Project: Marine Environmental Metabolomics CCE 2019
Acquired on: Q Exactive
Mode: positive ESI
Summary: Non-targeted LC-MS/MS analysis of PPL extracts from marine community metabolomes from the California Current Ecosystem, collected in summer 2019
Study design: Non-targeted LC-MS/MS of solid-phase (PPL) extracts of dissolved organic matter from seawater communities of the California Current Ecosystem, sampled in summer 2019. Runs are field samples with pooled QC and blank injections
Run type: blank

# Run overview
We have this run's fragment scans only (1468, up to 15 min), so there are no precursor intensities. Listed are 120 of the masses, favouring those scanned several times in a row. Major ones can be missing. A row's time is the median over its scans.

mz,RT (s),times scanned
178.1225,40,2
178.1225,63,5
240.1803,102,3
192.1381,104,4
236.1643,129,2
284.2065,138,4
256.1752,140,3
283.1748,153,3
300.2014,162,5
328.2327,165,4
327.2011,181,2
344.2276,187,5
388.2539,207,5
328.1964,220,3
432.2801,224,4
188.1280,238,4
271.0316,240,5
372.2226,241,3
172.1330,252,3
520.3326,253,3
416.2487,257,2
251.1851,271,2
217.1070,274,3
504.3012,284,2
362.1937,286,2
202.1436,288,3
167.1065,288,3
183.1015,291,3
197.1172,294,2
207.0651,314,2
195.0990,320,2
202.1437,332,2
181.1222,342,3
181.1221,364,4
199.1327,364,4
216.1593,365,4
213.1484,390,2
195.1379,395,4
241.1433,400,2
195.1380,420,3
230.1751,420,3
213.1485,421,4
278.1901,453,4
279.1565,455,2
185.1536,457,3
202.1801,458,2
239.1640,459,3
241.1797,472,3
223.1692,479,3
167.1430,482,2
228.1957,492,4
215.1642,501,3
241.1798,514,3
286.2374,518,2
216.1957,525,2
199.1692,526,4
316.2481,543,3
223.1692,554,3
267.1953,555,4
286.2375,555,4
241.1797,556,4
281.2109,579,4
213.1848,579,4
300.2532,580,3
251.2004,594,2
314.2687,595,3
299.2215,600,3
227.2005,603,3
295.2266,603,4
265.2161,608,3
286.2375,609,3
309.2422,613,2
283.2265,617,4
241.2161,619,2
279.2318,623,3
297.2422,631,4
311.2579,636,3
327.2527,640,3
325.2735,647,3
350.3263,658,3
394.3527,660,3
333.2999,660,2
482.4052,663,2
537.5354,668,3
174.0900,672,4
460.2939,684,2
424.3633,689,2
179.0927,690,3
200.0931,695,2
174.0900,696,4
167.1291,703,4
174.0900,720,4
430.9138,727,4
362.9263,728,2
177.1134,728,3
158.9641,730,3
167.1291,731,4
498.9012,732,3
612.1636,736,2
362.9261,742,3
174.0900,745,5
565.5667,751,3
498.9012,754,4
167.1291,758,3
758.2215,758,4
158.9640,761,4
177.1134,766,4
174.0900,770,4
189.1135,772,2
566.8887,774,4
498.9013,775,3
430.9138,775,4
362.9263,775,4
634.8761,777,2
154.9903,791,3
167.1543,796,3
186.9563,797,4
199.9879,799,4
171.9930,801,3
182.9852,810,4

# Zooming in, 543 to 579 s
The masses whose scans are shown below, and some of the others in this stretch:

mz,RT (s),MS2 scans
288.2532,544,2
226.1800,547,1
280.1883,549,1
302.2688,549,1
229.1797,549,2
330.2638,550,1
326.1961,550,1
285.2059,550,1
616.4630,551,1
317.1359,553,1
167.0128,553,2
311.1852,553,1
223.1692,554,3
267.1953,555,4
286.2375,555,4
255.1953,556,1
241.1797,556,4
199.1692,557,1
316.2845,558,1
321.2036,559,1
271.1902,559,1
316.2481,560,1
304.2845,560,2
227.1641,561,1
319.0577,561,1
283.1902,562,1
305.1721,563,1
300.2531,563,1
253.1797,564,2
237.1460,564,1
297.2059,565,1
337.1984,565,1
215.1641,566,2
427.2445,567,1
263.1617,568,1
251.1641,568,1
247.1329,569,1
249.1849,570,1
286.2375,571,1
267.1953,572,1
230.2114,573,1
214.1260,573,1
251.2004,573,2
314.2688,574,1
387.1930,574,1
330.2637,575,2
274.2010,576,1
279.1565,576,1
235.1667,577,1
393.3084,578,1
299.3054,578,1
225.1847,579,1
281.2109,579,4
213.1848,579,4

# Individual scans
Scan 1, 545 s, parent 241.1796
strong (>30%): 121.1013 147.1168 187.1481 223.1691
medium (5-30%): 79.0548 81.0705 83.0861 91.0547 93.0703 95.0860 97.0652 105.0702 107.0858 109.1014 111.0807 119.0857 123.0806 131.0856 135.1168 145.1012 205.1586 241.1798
Ion formula C14H25O3+; adduct and structure open. (p = 0.98).
Peak formulas, by exact mass:
- 79.0548 = C6H7+
- 81.0705 = C6H9+
- 83.0861 = C6H11+
- 91.0547 = C7H7+
- 93.0703 = C7H9+
- 95.0860 = C7H11+
- 97.0652 = C6H9O+
- 105.0702 = C8H9+
- 107.0858 = C8H11+
- 109.1014 = C8H13+
- 111.0807 = C7H11O+
- 119.0857 = C9H11+
- 121.1013 = C9H13+
- 123.0806 = C8H11O+
- 131.0856 = C10H11+
- 135.1168 = C10H15+
- 145.1012 = C11H13+
- 147.1168 = C11H15+
- 187.1481 = C14H19+
- 205.1586 = C14H21O+
- 223.1691 = C14H23O2+
- 241.1798 = C14H25O3+ (precursor)

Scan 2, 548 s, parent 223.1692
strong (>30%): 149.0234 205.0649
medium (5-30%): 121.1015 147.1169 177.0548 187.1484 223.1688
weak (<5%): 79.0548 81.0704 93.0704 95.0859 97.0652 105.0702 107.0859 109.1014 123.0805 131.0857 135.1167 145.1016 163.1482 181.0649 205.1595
Ion formula C14H23O2+; adduct and structure open. Much of the strong signal is not assigned to this ion.

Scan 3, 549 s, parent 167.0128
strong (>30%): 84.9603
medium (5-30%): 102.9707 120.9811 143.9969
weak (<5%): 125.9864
Reads as inorganic or metal-containing ion. (p = 0.80)

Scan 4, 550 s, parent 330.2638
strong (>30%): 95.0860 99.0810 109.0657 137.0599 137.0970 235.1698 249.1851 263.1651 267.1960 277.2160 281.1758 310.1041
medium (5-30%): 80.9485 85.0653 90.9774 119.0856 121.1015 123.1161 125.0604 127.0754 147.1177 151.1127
Ion formula C18H36NO4+; adduct and structure open. (p = 0.95).
Peak formulas, by exact mass:
- 85.0653 = C5H9O+
- 95.0860 = C7H11+
- 99.0810 = C6H11O+
- 109.0657 = C7H9O+
- 119.0856 = C9H11+
- 121.1015 = C9H13+
- 125.0604 = C7H9O2+
- 127.0754 = C7H11O2+
- 137.0599 = C8H9O2+
- 137.0970 = C9H13O+
- 147.1177 = C11H15+
- 151.1127 = C10H15O+
- 235.1698 = C15H23O2+
- 249.1851 = C16H25O2+
- 267.1960 = C16H27O3+

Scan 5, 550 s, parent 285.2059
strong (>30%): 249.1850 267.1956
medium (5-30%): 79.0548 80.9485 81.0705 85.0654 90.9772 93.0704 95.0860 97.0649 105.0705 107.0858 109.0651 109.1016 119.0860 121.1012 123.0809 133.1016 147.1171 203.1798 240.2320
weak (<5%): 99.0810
Ion formula C16H29O4+; adduct and structure open. (p = 1.00).
Peak formulas, by exact mass:
- 79.0548 = C6H7+
- 81.0705 = C6H9+
- 85.0654 = C5H9O+
- 93.0704 = C7H9+
- 95.0860 = C7H11+
- 97.0649 = C6H9O+
- 99.0810 = C6H11O+
- 105.0705 = C8H9+
- 107.0858 = C8H11+
- 109.0651 = C7H9O+
- 109.1016 = C8H13+
- 119.0860 = C9H11+
- 121.1012 = C9H13+
- 123.0809 = C8H11O+
- 133.1016 = C10H13+
- 147.1171 = C11H15+
- 203.1798 = C15H23+
- 249.1850 = C16H25O2+
- 267.1956 = C16H27O3+

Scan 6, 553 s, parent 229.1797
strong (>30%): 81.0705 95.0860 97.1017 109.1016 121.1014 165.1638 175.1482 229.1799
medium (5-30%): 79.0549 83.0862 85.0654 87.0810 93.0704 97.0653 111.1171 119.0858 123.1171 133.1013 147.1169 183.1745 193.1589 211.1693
Level 3: related to the [M+H-H2O]+ ion of Brassylic acid, O=C(O)CCCCCCCCCCCC(=O)O, with +H2 (+2.0157 Da). That gives C13H25O3+. Suggests two more hydrogens (a reduced form). The formula is firmer than the structure.
Peak formulas, by exact mass:
- 79.0549 = C6H7+
- 81.0705 = C6H9+
- 83.0862 = C6H11+
- 85.0654 = C5H9O+
- 87.0810 = C5H11O+
- 93.0704 = C7H9+
- 95.0860 = C7H11+
- 97.0653 = C6H9O+
- 97.1017 = C7H13+
- 109.1016 = C8H13+
- 111.1171 = C8H15+
- 119.0858 = C9H11+
- 121.1014 = C9H13+
- 123.1171 = C9H15+
- 133.1013 = C10H13+
- 147.1169 = C11H15+
- 165.1638 = C12H21+
- 175.1482 = C13H19+
- 183.1745 = C12H23O+
- 193.1589 = C13H21O+
- 211.1693 = C13H23O2+
- 229.1799 = C13H25O3+ (precursor)

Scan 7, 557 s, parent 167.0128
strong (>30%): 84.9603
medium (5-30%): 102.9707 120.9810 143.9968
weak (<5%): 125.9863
Reads as inorganic or metal-containing ion. (p = 0.80)

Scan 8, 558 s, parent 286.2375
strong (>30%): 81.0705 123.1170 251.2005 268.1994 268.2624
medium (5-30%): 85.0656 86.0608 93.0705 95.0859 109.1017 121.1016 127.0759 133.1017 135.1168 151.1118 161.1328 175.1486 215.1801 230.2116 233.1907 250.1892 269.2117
C16H32NO3+; most likely C16H28O3 as [M+NH4]+. No structure assigned. (p = 0.72).
Peak formulas, by exact mass:
- 81.0705 = C6H9+
- 85.0656 = C5H9O+
- 93.0705 = C7H9+
- 95.0859 = C7H11+
- 109.1017 = C8H13+
- 121.1016 = C9H13+
- 123.1170 = C9H15+
- 127.0759 = C7H11O2+
- 133.1017 = C10H13+
- 135.1168 = C10H15+
- 151.1118 = C10H15O+
- 175.1486 = C13H19+
- 215.1801 = C16H23+
- 230.2116 = C13H28NO2+
- 233.1907 = C16H25O+
- 251.2005 = C16H27O2+
- 269.2117 = C16H29O3+

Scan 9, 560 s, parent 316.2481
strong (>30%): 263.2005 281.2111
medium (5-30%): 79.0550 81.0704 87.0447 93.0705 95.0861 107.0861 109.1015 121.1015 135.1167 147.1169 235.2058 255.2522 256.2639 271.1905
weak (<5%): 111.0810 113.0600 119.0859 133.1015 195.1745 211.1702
Ion formula C17H34NO4+; adduct and structure open. (p = 0.99).
Peak formulas, by exact mass:
- 79.0550 = C6H7+
- 81.0704 = C6H9+
- 87.0447 = C4H7O2+
- 93.0705 = C7H9+
- 95.0861 = C7H11+
- 107.0861 = C8H11+
- 109.1015 = C8H13+
- 111.0810 = C7H11O+
- 113.0600 = C6H9O2+
- 119.0859 = C9H11+
- 121.1015 = C9H13+
- 133.1015 = C10H13+
- 135.1167 = C10H15+
- 147.1169 = C11H15+
- 195.1745 = C13H23O+
- 211.1702 = C13H23O2+
- 235.2058 = C16H27O+
- 263.2005 = C17H27O2+
- 271.1905 = C15H27O4+
- 281.2111 = C17H29O3+

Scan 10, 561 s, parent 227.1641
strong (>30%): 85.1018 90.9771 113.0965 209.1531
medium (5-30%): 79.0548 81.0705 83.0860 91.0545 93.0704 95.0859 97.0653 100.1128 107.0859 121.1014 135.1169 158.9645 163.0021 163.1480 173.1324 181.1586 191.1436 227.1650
C13H23O3+; most likely C13H22O3 as [M+H]+. No structure assigned. (p = 0.78).
Peak formulas, by exact mass:
- 79.0548 = C6H7+
- 81.0705 = C6H9+
- 83.0860 = C6H11+
- 85.1018 = C6H13+
- 91.0545 = C7H7+
- 93.0704 = C7H9+
- 95.0859 = C7H11+
- 97.0653 = C6H9O+
- 107.0859 = C8H11+
- 113.0965 = C7H13O+
- 121.1014 = C9H13+
- 135.1169 = C10H15+
- 163.1480 = C12H19+
- 173.1324 = C13H17+
- 181.1586 = C12H21O+
- 191.1436 = C13H19O+
- 227.1650 = C13H23O3+ (precursor)

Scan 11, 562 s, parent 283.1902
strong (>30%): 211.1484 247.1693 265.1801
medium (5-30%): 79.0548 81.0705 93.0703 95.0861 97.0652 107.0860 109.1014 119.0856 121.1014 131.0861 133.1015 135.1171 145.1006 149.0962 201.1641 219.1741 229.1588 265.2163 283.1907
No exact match. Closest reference: FA 18:2;O3 ([M+H-H2O]+ 311.2217), shifted by -28.0313 (-C2H4). That gives C16H27O4+. The scaffold is a hypothesis.
Peak formulas, by exact mass:
- 79.0548 = C6H7+
- 81.0705 = C6H9+
- 93.0703 = C7H9+
- 95.0861 = C7H11+
- 97.0652 = C6H9O+
- 107.0860 = C8H11+
- 109.1014 = C8H13+
- 119.0856 = C9H11+
- 121.1014 = C9H13+
- 131.0861 = C10H11+
- 133.1015 = C10H13+
- 135.1171 = C10H15+
- 149.0962 = C10H13O+
- 201.1641 = C15H21+
- 211.1484 = C16H19+
- 229.1588 = C16H21O+
- 247.1693 = C16H23O2+
- 265.1801 = C16H25O3+
- 283.1907 = C16H27O4+ (precursor)

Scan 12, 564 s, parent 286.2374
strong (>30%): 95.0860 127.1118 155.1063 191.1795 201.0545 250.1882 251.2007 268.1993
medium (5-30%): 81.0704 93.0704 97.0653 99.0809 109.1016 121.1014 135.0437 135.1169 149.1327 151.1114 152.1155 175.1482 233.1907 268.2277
C16H32NO3+; most likely C16H28O3 as [M+NH4]+. No structure assigned. (p = 0.88).
Peak formulas, by exact mass:
- 81.0704 = C6H9+
- 93.0704 = C7H9+
- 95.0860 = C7H11+
- 97.0653 = C6H9O+
- 99.0809 = C6H11O+
- 109.1016 = C8H13+
- 121.1014 = C9H13+
- 127.1118 = C8H15O+
- 135.1169 = C10H15+
- 149.1327 = C11H17+
- 151.1114 = C10H15O+
- 155.1063 = C9H15O2+
- 175.1482 = C13H19+
- 191.1795 = C14H23+
- 233.1907 = C16H25O+
- 251.2007 = C16H27O2+
- 268.2277 = C16H30NO2+

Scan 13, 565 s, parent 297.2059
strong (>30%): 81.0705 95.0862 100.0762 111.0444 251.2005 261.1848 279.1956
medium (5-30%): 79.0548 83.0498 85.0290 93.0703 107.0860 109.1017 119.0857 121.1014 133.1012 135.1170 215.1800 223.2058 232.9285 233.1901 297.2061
Ion formula C17H29O4+; adduct and structure open. (p = 0.94).
Peak formulas, by exact mass:
- 79.0548 = C6H7+
- 81.0705 = C6H9+
- 83.0498 = C5H7O+
- 85.0290 = C4H5O2+
- 93.0703 = C7H9+
- 95.0862 = C7H11+
- 107.0860 = C8H11+
- 109.1017 = C8H13+
- 111.0444 = C6H7O2+
- 119.0857 = C9H11+
- 121.1014 = C9H13+
- 133.1012 = C10H13+
- 135.1170 = C10H15+
- 215.1800 = C16H23+
- 223.2058 = C15H27O+
- 233.1901 = C16H25O+
- 251.2005 = C16H27O2+
- 261.1848 = C17H25O2+
- 279.1956 = C17H27O3+
- 297.2061 = C17H29O4+ (precursor)

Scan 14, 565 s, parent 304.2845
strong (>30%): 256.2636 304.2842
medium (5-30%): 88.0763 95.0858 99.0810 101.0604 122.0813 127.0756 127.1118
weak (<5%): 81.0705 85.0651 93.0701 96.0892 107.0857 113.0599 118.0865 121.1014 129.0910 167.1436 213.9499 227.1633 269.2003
Best ion formula, uncertain: C17H38NO3+. (p = 0.83).
Peak formulas, by exact mass:
- 81.0705 = C6H9+
- 85.0651 = C5H9O+
- 88.0763 = C4H10NO+
- 93.0701 = C7H9+
- 95.0858 = C7H11+
- 99.0810 = C6H11O+
- 101.0604 = C5H9O2+
- 107.0857 = C8H11+
- 113.0599 = C6H9O2+
- 118.0865 = C5H12NO2+
- 121.1014 = C9H13+
- 122.0813 = C4H12NO3+
- 127.0756 = C7H11O2+
- 127.1118 = C8H15O+
- 129.0910 = C7H13O2+
- 167.1436 = C11H19O+
- 256.2636 = C16H34NO+
- 304.2842 = C17H38NO3+ (precursor)

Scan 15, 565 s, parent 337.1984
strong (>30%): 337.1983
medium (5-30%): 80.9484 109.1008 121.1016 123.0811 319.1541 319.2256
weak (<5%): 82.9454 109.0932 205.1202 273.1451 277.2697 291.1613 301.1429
Ion formula C17H30NaO5+; adduct and structure open. This ion alone may not settle the call.

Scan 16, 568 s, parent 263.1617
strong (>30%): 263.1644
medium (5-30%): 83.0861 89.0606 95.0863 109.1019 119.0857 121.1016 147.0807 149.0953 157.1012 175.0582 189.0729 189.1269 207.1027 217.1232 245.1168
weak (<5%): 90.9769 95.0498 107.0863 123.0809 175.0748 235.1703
By mass alone: 123.0809 C8H11O+, 121.1016 C9H13+, 109.1019 C8H13+, 107.0863 C8H11+, 95.0498 C6H7O+, 83.0861 C6H11+. No formula scored well. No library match.

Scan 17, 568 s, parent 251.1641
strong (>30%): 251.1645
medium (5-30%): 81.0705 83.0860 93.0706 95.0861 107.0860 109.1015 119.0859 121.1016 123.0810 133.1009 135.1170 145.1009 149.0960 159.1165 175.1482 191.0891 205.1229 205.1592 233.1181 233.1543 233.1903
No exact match. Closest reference: 5-hydroxyculmorin, CC1(C)C(O)CCC2(C)C3C(O)CC2(C)C(O)C31 ([M+H-2H2O]+ 219.1743), shifted by +31.9898 (+O2). Ion formula C15H23O3+. The scaffold is a hypothesis.
Peak formulas, by exact mass:
- 81.0705 = C6H9+
- 83.0860 = C6H11+
- 93.0706 = C7H9+
- 95.0861 = C7H11+
- 107.0860 = C8H11+
- 109.1015 = C8H13+
- 119.0859 = C9H11+
- 121.1016 = C9H13+
- 123.0810 = C8H11O+
- 133.1009 = C10H13+
- 135.1170 = C10H15+
- 145.1009 = C11H13+
- 149.0960 = C10H13O+
- 159.1165 = C12H15+
- 175.1482 = C13H19+
- 205.1229 = C13H17O2+
- 233.1543 = C15H21O2+
- 251.1645 = C15H23O3+ (precursor)

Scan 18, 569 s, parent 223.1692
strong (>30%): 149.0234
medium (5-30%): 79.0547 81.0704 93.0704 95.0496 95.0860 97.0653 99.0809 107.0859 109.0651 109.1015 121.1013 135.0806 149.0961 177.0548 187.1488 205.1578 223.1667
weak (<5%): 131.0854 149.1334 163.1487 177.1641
Ion formula C14H23O2+; adduct and structure open. Much of the strong signal is not assigned to this ion.

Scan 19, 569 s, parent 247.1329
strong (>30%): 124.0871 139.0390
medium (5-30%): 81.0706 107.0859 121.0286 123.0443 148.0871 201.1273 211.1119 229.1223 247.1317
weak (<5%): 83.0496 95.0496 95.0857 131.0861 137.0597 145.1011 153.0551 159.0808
Ion formula C15H19O3+; adduct and structure open. (p = 1.00).
Peak formulas, by exact mass:
- 81.0706 = C6H9+
- 107.0859 = C8H11+
- 121.0286 = C7H5O2+
- 123.0443 = C7H7O2+
- 139.0390 = C7H7O3+
- 159.0808 = C11H11O+
- 201.1273 = C14H17O+
- 211.1119 = C15H15O+
- 229.1223 = C15H17O2+
- 247.1317 = C15H19O3+ (precursor)

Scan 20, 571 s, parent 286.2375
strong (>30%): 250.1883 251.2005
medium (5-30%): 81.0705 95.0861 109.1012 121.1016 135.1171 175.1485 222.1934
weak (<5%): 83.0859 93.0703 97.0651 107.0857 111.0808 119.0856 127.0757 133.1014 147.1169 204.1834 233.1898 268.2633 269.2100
C16H32NO3+; most likely C16H28O3 as [M+NH4]+. No structure assigned. (p = 0.83).
Peak formulas, by exact mass:
- 81.0705 = C6H9+
- 95.0861 = C7H11+
- 109.1012 = C8H13+
- 121.1016 = C9H13+
- 133.1014 = C10H13+
- 135.1171 = C10H15+
- 175.1485 = C13H19+
- 251.2005 = C16H27O2+

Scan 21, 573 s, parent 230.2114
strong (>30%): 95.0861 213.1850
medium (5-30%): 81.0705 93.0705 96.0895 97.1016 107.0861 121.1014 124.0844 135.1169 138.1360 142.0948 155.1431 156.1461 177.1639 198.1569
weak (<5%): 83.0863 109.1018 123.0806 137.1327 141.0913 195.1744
C13H28NO2+; most likely C13H24O2 as [M+NH4]+. No structure assigned. (p = 0.91). Likely class: Organooxygen compounds.
Candidates for C13H24O2 [M+NH4]+, with the chance of each:
- 0.08 11-methyldodecane-2,10-dione, CC(=O)CCCCCCCC(=O)C(C)C
- 0.05 tridecane-2,12-dione, CC(=O)CCCCCCCCCC(C)=O
- 0.87 none of these
Peak formulas, by exact mass:
- 81.0705 = C6H9+
- 83.0863 = C6H11+
- 93.0705 = C7H9+
- 95.0861 = C7H11+
- 97.1016 = C7H13+
- 107.0861 = C8H11+
- 109.1018 = C8H13+
- 121.1014 = C9H13+
- 135.1169 = C10H15+
- 137.1327 = C10H17+
- 155.1431 = C10H19O+
- 177.1639 = C13H21+
- 195.1744 = C13H23O+
- 213.1850 = C13H25O2+

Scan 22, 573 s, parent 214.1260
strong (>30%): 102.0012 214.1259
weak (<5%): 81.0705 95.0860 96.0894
Ion formula C11H20NOS+; adduct and structure open. (p = 1.00).
Peak formulas, by exact mass:
- 95.0860 = C7H11+
- 102.0012 = C3H4NOS+
- 214.1259 = C11H20NOS+ (precursor)

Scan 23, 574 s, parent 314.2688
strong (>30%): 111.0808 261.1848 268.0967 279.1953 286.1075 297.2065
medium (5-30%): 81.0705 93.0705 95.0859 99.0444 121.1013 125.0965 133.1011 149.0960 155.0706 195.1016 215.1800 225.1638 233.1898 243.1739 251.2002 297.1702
Best ion formula, uncertain: C18H36NO3+. Much of the strong signal is not assigned to this ion.

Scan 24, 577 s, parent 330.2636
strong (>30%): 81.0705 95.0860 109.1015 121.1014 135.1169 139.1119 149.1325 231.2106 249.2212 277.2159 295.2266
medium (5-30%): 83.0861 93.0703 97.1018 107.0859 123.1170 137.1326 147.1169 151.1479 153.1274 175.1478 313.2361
C18H36NO4+; most likely C18H32O4 as [M+NH4]+. No structure assigned. (p = 0.94).
Peak formulas, by exact mass:
- 81.0705 = C6H9+
- 83.0861 = C6H11+
- 93.0703 = C7H9+
- 95.0860 = C7H11+
- 97.1018 = C7H13+
- 107.0859 = C8H11+
- 109.1015 = C8H13+
- 121.1014 = C9H13+
- 123.1170 = C9H15+
- 135.1169 = C10H15+
- 137.1326 = C10H17+
- 139.1119 = C9H15O+
- 147.1169 = C11H15+
- 149.1325 = C11H17+
- 151.1479 = C11H19+
- 153.1274 = C10H17O+
- 175.1478 = C13H19+
- 231.2106 = C17H27+
- 249.2212 = C17H29O+

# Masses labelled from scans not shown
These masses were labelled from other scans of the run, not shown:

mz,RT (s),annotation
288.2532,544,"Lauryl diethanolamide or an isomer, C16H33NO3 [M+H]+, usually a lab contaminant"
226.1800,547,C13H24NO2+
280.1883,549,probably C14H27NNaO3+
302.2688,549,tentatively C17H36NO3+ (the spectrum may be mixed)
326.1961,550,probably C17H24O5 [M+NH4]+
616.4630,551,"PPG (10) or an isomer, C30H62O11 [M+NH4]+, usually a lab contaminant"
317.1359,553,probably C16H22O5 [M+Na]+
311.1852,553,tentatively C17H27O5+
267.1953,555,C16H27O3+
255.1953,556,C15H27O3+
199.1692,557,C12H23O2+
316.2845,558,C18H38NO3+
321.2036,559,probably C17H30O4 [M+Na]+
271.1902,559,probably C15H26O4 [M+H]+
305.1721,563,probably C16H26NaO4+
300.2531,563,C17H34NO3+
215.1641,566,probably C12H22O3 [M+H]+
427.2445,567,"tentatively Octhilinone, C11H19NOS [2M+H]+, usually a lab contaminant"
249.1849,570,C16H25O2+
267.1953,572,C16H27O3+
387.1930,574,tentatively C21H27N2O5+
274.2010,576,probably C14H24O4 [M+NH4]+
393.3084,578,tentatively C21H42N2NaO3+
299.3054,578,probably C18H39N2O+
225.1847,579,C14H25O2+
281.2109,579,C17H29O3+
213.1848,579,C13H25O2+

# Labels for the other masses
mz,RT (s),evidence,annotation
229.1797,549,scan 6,C13H25O3+
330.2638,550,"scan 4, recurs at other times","C18H36NO4+ (perhaps background, or a peak's tail)"
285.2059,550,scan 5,C16H29O4+
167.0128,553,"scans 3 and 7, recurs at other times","probably an inorganic or metal-containing ion (perhaps background, or a peak's tail)"
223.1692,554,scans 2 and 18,probably C14H23O2+ (the spectrum may be mixed)
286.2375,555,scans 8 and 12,probably C16H28O3 [M+NH4]+
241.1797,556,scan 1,C14H25O3+
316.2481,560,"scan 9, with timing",probably [M+NH4]+ of the molecule that gives 321.2036 (C17H30O4)
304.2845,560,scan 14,tentatively C17H38NO3+
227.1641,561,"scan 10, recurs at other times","probably C13H22O3 [M+H]+ (perhaps background, or a peak's tail)"
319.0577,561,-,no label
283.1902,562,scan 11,C16H27O4+
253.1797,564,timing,probably [M+H-H2O]+ of the molecule that gives 271.1902 (C15H26O4)
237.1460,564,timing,probably [M+Na]+ of the molecule that gives 215.1641 (C12H22O3)
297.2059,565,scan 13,C17H29O4+
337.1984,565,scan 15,probably C17H30NaO5+
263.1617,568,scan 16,no label
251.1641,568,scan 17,C15H23O3+
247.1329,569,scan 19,C15H19O3+
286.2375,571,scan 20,probably C16H28O3 [M+NH4]+
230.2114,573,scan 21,probably C13H24O2 [M+NH4]+
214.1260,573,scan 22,C11H20NOS+
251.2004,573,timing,probably [M+H-H2O]+ of the molecule that gives 286.2375 (C16H28O3)
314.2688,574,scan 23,tentatively C18H36NO3+ (the spectrum may be mixed)
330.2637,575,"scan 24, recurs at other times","probably C18H32O4 [M+NH4]+ (perhaps background, or a peak's tail)"
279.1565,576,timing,probably [M+Na]+ of the molecule that gives 274.2010 (C14H24O4)
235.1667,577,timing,probably [M+Na]+ of the molecule that gives 230.2114 (C13H24O2)

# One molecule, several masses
- At 559 s, 2 masses probably come from one molecule, C17H30O4: 321.2036 [M+Na]+ and 316.2481 [M+NH4]+.
- At 559 s, 2 masses probably come from one molecule, C15H26O4: 271.1902 [M+H]+ and 253.1797 [M+H-H2O]+.
- At 566 s, 2 masses probably come from one molecule, C12H22O3: 215.1641 [M+H]+ and 237.1460 [M+Na]+.
- At 571 s, 2 masses probably come from one molecule, C16H28O3: 286.2375 [M+NH4]+ and 251.2004 [M+H-H2O]+.
- At 573 s, 2 masses probably come from one molecule, C13H24O2: 230.2114 [M+NH4]+ and 235.1667 [M+Na]+.
- At 576 s, 2 masses probably come from one molecule, C14H24O4: 274.2010 [M+NH4]+ and 279.1565 [M+Na]+.